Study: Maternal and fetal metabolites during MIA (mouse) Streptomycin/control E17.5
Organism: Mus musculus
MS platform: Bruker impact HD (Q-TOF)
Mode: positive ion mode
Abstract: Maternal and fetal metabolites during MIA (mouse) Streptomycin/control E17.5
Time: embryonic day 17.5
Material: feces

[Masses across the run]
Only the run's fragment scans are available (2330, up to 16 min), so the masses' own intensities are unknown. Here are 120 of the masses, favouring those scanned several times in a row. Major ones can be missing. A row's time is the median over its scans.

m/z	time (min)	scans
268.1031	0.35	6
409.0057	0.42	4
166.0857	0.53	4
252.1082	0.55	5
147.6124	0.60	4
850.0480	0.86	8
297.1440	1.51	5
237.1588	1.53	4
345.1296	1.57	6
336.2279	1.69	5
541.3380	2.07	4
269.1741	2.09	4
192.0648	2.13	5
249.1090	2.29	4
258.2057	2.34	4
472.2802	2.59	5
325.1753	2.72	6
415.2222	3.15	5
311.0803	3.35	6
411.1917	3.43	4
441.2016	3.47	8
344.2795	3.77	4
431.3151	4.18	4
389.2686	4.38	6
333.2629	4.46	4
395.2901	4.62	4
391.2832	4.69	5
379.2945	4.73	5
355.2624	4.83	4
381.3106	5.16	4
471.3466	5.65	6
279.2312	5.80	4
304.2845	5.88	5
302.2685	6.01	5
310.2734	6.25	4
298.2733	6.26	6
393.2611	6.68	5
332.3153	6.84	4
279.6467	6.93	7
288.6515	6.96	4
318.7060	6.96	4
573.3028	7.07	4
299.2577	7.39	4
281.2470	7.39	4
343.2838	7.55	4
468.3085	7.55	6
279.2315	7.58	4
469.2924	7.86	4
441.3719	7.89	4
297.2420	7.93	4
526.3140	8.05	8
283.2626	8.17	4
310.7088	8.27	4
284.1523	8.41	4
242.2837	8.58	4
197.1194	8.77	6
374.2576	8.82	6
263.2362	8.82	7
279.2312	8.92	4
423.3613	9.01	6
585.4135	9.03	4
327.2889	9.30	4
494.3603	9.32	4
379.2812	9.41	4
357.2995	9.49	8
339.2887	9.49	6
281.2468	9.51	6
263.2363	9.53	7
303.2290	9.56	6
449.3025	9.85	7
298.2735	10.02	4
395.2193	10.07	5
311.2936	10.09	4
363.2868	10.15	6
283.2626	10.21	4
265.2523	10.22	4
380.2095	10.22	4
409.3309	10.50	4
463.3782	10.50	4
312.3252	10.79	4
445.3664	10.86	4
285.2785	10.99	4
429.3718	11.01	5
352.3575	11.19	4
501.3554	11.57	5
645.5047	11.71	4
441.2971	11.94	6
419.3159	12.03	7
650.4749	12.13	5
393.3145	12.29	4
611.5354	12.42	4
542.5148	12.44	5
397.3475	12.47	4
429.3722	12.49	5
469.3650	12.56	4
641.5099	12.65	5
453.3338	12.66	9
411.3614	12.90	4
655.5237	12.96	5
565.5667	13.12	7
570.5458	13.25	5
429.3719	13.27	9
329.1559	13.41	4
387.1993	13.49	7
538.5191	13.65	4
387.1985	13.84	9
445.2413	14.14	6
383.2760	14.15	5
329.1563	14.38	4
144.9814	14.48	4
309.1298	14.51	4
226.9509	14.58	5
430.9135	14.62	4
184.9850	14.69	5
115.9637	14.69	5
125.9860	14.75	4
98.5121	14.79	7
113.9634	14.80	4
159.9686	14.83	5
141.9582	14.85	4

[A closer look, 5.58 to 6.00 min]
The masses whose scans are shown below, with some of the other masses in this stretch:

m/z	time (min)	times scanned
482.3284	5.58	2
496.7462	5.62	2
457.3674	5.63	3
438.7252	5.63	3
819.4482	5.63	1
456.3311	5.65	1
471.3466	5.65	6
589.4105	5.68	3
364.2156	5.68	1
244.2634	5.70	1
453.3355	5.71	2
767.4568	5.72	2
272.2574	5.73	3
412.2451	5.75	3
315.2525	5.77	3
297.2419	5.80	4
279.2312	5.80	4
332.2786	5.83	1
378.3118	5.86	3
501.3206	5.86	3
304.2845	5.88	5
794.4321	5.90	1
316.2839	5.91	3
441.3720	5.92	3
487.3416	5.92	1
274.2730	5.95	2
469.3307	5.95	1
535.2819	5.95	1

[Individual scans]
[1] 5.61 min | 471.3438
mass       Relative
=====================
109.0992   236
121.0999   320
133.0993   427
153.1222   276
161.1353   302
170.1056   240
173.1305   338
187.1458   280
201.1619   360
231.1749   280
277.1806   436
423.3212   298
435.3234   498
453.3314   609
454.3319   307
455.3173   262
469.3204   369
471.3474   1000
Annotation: The ion is C30H47O4+. This scan alone may not settle the call. Much of the strong signal is not assigned to this ion.

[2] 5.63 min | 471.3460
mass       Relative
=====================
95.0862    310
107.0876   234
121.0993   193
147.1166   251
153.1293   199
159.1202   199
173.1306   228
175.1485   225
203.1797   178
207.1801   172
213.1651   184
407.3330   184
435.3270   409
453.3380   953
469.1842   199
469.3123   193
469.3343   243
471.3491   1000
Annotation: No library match. No formula scored well. By mass alone: 147.1166 C11H15+.

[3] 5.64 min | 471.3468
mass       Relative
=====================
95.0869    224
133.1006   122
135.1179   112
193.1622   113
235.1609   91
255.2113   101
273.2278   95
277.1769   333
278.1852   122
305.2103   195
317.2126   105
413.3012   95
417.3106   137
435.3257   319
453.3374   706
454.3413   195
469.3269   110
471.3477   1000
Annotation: The ion is C30H47O4+.

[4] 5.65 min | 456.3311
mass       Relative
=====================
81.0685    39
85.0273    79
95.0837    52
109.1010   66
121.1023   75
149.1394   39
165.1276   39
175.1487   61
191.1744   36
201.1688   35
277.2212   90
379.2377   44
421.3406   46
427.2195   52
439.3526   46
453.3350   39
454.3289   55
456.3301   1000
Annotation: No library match. No formula scored well. By mass alone: 165.1276 C11H17O+, 149.1394 C5H17N4O+, 109.1010 C8H13+.

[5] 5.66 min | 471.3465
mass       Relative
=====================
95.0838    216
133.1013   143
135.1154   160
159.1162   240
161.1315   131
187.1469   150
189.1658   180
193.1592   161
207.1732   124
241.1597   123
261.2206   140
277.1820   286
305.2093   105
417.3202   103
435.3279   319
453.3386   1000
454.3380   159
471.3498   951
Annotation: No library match. No formula scored well. By mass alone: 161.1315 C12H17+, 159.1162 C12H15+, 133.1013 C10H13+.

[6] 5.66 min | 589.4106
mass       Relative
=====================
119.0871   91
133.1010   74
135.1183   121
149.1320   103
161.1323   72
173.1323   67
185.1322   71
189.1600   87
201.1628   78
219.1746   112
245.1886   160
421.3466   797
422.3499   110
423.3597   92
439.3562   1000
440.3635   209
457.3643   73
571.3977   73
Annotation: Ion C35H57O7+, likely [M+H]+ of C35H56O7; structure open. Confidence 0.74.
Peak formulas, by exact mass:
- 571.3977 C35H55O6+ (H2O lost)
- 457.3643 C30H49O3+
- 440.3635 C30H48O2+•
- 439.3562 C30H47O2+
- 423.3597 C30H47O+
- 421.3466 C30H45O+
- 245.1886 C17H25O+
- 219.1746 C15H23O+
- 201.1628 C15H21+
- 185.1322 C14H17+
- 173.1323 C13H17+
- 161.1323 C12H17+
- 149.1320 C11H17+
- 133.1010 C10H13+

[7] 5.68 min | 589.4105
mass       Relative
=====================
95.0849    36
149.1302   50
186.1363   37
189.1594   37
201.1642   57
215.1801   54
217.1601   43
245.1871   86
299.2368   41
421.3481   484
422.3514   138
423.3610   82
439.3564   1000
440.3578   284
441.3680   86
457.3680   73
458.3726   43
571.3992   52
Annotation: Ion C35H57O7+, likely [M+H]+ of C35H56O7; structure open. Confidence 0.74.
Peak formulas, by exact mass:
- 571.3992 C35H55O6+ (H2O lost)
- 457.3680 C30H49O3+
- 439.3564 C30H47O2+
- 423.3610 C30H47O+
- 299.2368 C21H31O+
- 201.1642 C15H21+

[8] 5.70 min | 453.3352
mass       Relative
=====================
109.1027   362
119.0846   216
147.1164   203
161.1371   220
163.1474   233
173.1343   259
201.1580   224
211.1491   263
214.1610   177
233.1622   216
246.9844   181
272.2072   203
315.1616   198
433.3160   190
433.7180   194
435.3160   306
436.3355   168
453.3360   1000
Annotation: Best ion formula, uncertain: C30H45O3+. Much of the strong signal is not assigned to this ion.

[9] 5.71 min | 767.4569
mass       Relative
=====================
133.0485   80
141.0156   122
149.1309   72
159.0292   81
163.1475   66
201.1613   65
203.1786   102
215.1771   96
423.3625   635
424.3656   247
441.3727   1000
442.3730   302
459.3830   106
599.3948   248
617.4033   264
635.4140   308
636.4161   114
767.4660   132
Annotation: [M+H]+ of C41H66O13; a weak lead is Soyasaponin IV, CC1(C)CC(O)C2(C)CCC3(C)C(=CCC4C5(C)CCC(OC6OC(C(=O)O)C(O)C(O)C6OC6OCC(O)C(O)C6O)C(C)(CO)C5CCC43C)C2C1 or something close to it. Confidence 0.57.
Peak formulas, by exact mass:
- 635.4140 C36H59O9+
- 617.4033 C36H57O8+
- 599.3948 C36H55O7+
- 459.3830 C30H51O3+
- 441.3727 C30H49O2+
- 423.3625 C30H47O+
- 203.1786 C15H23+
- 163.1475 C12H19+
- 159.0292 C6H7O5+
- 133.0485 C5H9O4+
Chance of each structure for C41H66O13 [M+H]+:
- Soyasaponin IV, CC1(C)CC(O)C2(C)CCC3(C)C(=CCC4C5(C)CCC(OC6OC(C(=O)O)C(O)C(O)C6OC6OCC(O)C(O)C6O)C(C)(CO)C5CCC43C)C2C1 (0.17)
- none of these (0.83)

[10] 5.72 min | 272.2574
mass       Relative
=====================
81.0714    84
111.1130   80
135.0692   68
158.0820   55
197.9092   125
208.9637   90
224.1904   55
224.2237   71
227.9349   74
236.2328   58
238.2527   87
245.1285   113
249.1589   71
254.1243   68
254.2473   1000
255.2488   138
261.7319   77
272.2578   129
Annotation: The ion is C16H34NO2+. Confidence 0.99.
Peak formulas, by exact mass:
- 272.2578 C16H34NO2+ (precursor)
- 254.2473 C16H32NO+ (H2O lost)
Chance of each structure for C16H33NO2 [M+H]+:
- 3-dehydrohexadecasphinganine, CCCCCCCCCCCCCC(=O)C(N)CO (0.12)
- none of these (0.88)

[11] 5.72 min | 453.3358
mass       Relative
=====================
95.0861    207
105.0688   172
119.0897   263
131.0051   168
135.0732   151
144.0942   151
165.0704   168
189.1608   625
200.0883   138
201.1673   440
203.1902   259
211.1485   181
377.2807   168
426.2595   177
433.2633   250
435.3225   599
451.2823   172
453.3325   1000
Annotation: The ion is C30H45O3+. Much of the strong signal is not assigned to this ion.

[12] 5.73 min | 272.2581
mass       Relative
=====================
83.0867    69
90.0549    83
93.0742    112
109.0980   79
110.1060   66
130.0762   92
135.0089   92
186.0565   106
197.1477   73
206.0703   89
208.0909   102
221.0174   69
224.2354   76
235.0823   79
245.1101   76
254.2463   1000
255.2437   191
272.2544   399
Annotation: Ion C16H34NO2+, likely [M+H]+ of C16H33NO2; structure open. Confidence 0.73.
Peak formulas, by exact mass:
- 272.2544 C16H34NO2+ (precursor)
- 254.2463 C16H32NO+ (H2O lost)
- 90.0549 C3H8NO2+

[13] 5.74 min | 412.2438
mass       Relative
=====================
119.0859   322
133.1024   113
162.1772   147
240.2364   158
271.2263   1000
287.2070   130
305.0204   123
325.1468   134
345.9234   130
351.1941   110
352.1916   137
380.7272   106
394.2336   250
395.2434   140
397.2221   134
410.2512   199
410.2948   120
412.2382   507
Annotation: Fragments are those of a lysophosphatidylethanolamine. Mass fits LPE 13:0, C18H38NO7P, as [M+H]+. Branching and the place of the chain on the backbone are not determined.
Peak formulas, by exact mass:
- 394.2336 C18H37NO6P+ (H2O lost)
- 271.2263 C16H31O3+
- 119.0859 C9H11+

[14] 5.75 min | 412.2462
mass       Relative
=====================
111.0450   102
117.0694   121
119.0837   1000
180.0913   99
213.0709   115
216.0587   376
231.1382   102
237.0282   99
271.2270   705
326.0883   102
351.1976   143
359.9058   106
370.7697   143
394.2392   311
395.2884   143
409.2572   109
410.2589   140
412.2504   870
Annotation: LPE 13:0, C18H38NO7P, [M+H]+; lysophosphatidylethanolamine by its class-specific fragments. Branching and the place of the chain on the backbone are not determined.
Peak formulas, by exact mass:
- 271.2270 C16H31O3+
- 231.1382 C15H19O2+
- 117.0694 C9H9+

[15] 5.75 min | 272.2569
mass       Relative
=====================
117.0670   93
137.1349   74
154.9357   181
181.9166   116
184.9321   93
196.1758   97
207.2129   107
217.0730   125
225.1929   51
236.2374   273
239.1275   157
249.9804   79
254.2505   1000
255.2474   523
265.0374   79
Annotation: The ion is C16H34NO2+. This scan alone may not settle the call. Much of the strong signal is not assigned to this ion.

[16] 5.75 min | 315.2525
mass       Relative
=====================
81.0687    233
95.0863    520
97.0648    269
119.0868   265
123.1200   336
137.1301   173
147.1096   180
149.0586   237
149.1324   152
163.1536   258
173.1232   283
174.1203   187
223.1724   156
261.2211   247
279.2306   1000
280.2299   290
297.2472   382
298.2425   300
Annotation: The ion is C18H35O4+. Much of the strong signal is not assigned to this ion.

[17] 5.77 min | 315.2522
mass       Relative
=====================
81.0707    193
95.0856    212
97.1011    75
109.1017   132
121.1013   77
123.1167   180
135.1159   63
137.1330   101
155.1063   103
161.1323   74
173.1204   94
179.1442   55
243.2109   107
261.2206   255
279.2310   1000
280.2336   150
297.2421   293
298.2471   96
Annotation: The ion is C18H35O4+. Confidence 1.00.
Peak formulas, by exact mass:
- 297.2421 C18H33O3+ (H2O lost)
- 279.2310 C18H31O2+ (2 H2O lost)
- 261.2206 C18H29O+ (3 H2O lost)
- 243.2109 C18H27+
- 161.1323 C12H17+
- 155.1063 C9H15O2+
- 137.1330 C10H17+
- 135.1159 C10H15+
- 123.1167 C9H15+
- 121.1013 C9H13+
- 109.1017 C8H13+
- 97.1011 C7H13+
- 95.0856 C7H11+

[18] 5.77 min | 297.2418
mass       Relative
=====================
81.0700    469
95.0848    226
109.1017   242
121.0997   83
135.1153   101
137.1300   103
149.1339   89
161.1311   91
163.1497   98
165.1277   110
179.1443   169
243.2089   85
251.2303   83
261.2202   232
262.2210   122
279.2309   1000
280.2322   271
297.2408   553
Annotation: The ion is C18H33O3+. Confidence 1.00.
Peak formulas, by exact mass:
- 297.2408 C18H33O3+ (precursor)
- 279.2309 C18H31O2+ (H2O lost)
- 261.2202 C18H29O+ (2 H2O lost)
- 243.2089 C18H27+ (3 H2O lost)
- 165.1277 C11H17O+
- 161.1311 C12H17+
- 109.1017 C8H13+
- 95.0848 C7H11+
- 81.0700 C6H9+

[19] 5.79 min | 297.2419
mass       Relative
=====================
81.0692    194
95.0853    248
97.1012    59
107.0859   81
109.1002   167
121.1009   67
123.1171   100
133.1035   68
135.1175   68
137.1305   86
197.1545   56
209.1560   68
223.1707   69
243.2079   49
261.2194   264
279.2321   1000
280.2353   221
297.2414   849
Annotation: The ion is C18H33O3+. Confidence 1.00.
Peak formulas, by exact mass:
- 297.2414 C18H33O3+ (precursor)
- 279.2321 C18H31O2+ (H2O lost)
- 261.2194 C18H29O+ (2 H2O lost)
- 123.1171 C9H15+
- 121.1009 C9H13+
- 109.1002 C8H13+
- 107.0859 C8H11+
- 97.1012 C7H13+
- 95.0853 C7H11+
- 81.0692 C6H9+

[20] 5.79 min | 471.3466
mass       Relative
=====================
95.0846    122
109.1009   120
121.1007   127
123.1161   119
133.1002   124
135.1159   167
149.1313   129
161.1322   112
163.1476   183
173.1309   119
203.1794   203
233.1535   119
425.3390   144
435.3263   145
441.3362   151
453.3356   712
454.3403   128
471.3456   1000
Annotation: Ion C30H47O4+, likely [M+H]+ of C30H46O4; structure open. Confidence 0.85.
Peak formulas, by exact mass:
- 471.3456 C30H47O4+ (precursor)
- 453.3356 C30H45O3+ (H2O lost)
- 441.3362 C29H45O3+ (CH2O lost)
- 435.3263 C30H43O2+ (2 H2O lost)
- 425.3390 C29H45O2+ (CH2O2 lost)
- 233.1535 C15H21O2+
- 203.1794 C15H23+
- 163.1476 C12H19+
- 161.1322 C12H17+
- 149.1313 C11H17+
- 135.1159 C10H15+
- 133.1002 C10H13+
- 123.1161 C9H15+
- 121.1007 C9H13+
- 109.1009 C8H13+
- 95.0846 C7H11+
Chance of each structure for C30H46O4 [M+H]+:
- enoxolone, CC1(C(=O)O)CCC2(C)CCC3(C)C(=CC(=O)C4C5(C)CCC(O)C(C)(C)C5CCC43C)C2C1 (0.16)
- C=C(C)C1CCC2(C(=O)O)CCC3(C)C(CCC4C5(C)CCC(=O)C(C)(C)C5C(O)CC43C)C12 (0.05)
- none of these (0.79)

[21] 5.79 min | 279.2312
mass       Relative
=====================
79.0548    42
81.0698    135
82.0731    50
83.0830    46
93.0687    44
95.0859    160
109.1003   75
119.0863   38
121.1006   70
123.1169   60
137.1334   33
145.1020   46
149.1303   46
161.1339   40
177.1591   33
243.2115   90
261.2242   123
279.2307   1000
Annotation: The ion is C18H31O2+. This scan alone may not settle the call.

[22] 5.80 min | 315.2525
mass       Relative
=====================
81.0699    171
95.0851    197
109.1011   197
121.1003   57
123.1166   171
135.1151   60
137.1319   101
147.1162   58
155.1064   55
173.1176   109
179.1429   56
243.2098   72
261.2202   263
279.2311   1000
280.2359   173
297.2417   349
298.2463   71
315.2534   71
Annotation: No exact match. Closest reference: FA 18:2;O ([M+H]+ 297.2424), shifted by +18.0106 (+H2O). That gives C18H35O4+. The link is tentative.
Peak formulas, by exact mass:
- 315.2534 C18H35O4+ (precursor)
- 297.2417 C18H33O3+ (H2O lost)
- 279.2311 C18H31O2+ (2 H2O lost)
- 261.2202 C18H29O+ (3 H2O lost)
- 243.2098 C18H27+
- 147.1162 C11H15+
- 137.1319 C10H17+
- 123.1166 C9H15+
- 121.1003 C9H13+
- 109.1011 C8H13+
- 95.0851 C7H11+
- 81.0699 C6H9+

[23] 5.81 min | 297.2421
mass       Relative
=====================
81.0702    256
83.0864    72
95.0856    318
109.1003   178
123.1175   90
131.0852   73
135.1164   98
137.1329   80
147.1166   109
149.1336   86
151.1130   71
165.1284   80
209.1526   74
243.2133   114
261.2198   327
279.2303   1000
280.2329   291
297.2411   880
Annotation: The ion is C18H33O3+. Confidence 1.00.
Peak formulas, by exact mass:
- 297.2411 C18H33O3+ (precursor)
- 279.2303 C18H31O2+ (H2O lost)
- 261.2198 C18H29O+ (2 H2O lost)
- 209.1526 C13H21O2+ (C5H12O lost)
- 147.1166 C11H15+
- 137.1329 C10H17+
- 135.1164 C10H15+
- 131.0852 C10H11+
- 109.1003 C8H13+
- 95.0856 C7H11+
- 81.0702 C6H9+

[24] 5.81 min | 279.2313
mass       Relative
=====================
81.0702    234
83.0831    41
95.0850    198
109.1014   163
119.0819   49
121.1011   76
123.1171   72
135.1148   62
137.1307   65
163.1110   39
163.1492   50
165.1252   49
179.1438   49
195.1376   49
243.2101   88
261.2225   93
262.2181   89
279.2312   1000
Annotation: The ion is C18H31O2+. This scan alone may not settle the call. Confidence 0.98.
Peak formulas, by exact mass:
- 279.2312 C18H31O2+ (precursor)
- 243.2101 C18H27+ (2 H2O lost)
- 195.1376 C12H19O2+ (C6H12 lost)
- 163.1110 C11H15O+
- 123.1171 C9H15+
- 121.1011 C9H13+
- 109.1014 C8H13+
- 95.0850 C7H11+
- 81.0702 C6H9+

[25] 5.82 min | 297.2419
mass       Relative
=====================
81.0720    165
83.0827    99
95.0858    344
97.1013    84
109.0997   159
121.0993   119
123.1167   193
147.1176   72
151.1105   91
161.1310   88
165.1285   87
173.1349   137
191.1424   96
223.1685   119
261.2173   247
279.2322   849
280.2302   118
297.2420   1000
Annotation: The ion is C18H33O3+. Confidence 1.00.
Peak formulas, by exact mass:
- 297.2420 C18H33O3+ (precursor)
- 279.2322 C18H31O2+ (H2O lost)
- 223.1685 C14H23O2+ (C4H10O lost)
- 151.1105 C10H15O+
- 123.1167 C9H15+
- 97.1013 C7H13+
- 95.0858 C7H11+

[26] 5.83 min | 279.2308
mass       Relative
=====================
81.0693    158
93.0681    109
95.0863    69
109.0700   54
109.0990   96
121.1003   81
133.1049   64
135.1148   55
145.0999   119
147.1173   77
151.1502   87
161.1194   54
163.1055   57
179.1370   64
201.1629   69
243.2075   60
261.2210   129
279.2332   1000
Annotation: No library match. No formula scored well. Losses from the precursor: H2O to 261.2210. By mass alone: 121.1003 C9H13+, 81.0693 C6H9+.

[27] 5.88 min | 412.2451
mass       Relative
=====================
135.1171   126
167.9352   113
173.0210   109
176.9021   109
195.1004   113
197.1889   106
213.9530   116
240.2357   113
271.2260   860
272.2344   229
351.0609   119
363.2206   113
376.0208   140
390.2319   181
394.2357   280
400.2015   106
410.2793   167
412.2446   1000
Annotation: Lipid: LPE 13:0 (C18H38NO7P, [M+H]+). Branching and the place of the chain on the backbone are not determined.
Peak formulas, by exact mass:
- 412.2446 C18H39NO7P+ (precursor)
- 394.2357 C18H37NO6P+ (H2O lost)
- 271.2260 C16H31O3+
- 197.1889 C13H25O+
- 195.1004 C11H15O3+
- 173.0210 C3H10O6P+
- 135.1171 C10H15+

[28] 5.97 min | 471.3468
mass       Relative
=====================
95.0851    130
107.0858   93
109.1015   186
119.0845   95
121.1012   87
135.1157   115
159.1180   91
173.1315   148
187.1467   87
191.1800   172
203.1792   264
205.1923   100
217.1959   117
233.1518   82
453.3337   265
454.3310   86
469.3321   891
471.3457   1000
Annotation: The ion is C30H47O4+.

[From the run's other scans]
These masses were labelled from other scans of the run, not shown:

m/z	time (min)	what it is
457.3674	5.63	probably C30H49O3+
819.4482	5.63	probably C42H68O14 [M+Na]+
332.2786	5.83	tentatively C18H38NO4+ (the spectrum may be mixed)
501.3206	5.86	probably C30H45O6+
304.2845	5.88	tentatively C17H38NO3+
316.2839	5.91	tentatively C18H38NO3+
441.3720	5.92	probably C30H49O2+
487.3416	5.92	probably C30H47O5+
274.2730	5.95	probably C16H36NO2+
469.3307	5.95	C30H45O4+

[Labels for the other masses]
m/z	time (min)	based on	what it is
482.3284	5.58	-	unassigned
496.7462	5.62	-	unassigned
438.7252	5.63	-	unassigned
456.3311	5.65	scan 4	unassigned
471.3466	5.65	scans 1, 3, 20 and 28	probably C30H46O4 [M+H]+
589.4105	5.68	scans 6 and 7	probably C35H56O7 [M+H]+
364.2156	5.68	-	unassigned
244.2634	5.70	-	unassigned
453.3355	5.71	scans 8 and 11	tentatively C30H45O3+ (the spectrum may be mixed)
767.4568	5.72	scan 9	tentatively Soyasaponin IV or an isomer, C41H66O13 [M+H]+
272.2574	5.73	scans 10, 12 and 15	probably C16H33NO2 [M+H]+
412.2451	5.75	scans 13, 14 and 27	LPE 13:0, C18H38NO7P [M+H]+
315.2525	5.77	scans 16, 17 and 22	probably C18H35O4+ (the spectrum may be mixed)
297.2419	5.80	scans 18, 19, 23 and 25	C18H33O3+
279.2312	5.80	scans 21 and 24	probably C18H31O2+
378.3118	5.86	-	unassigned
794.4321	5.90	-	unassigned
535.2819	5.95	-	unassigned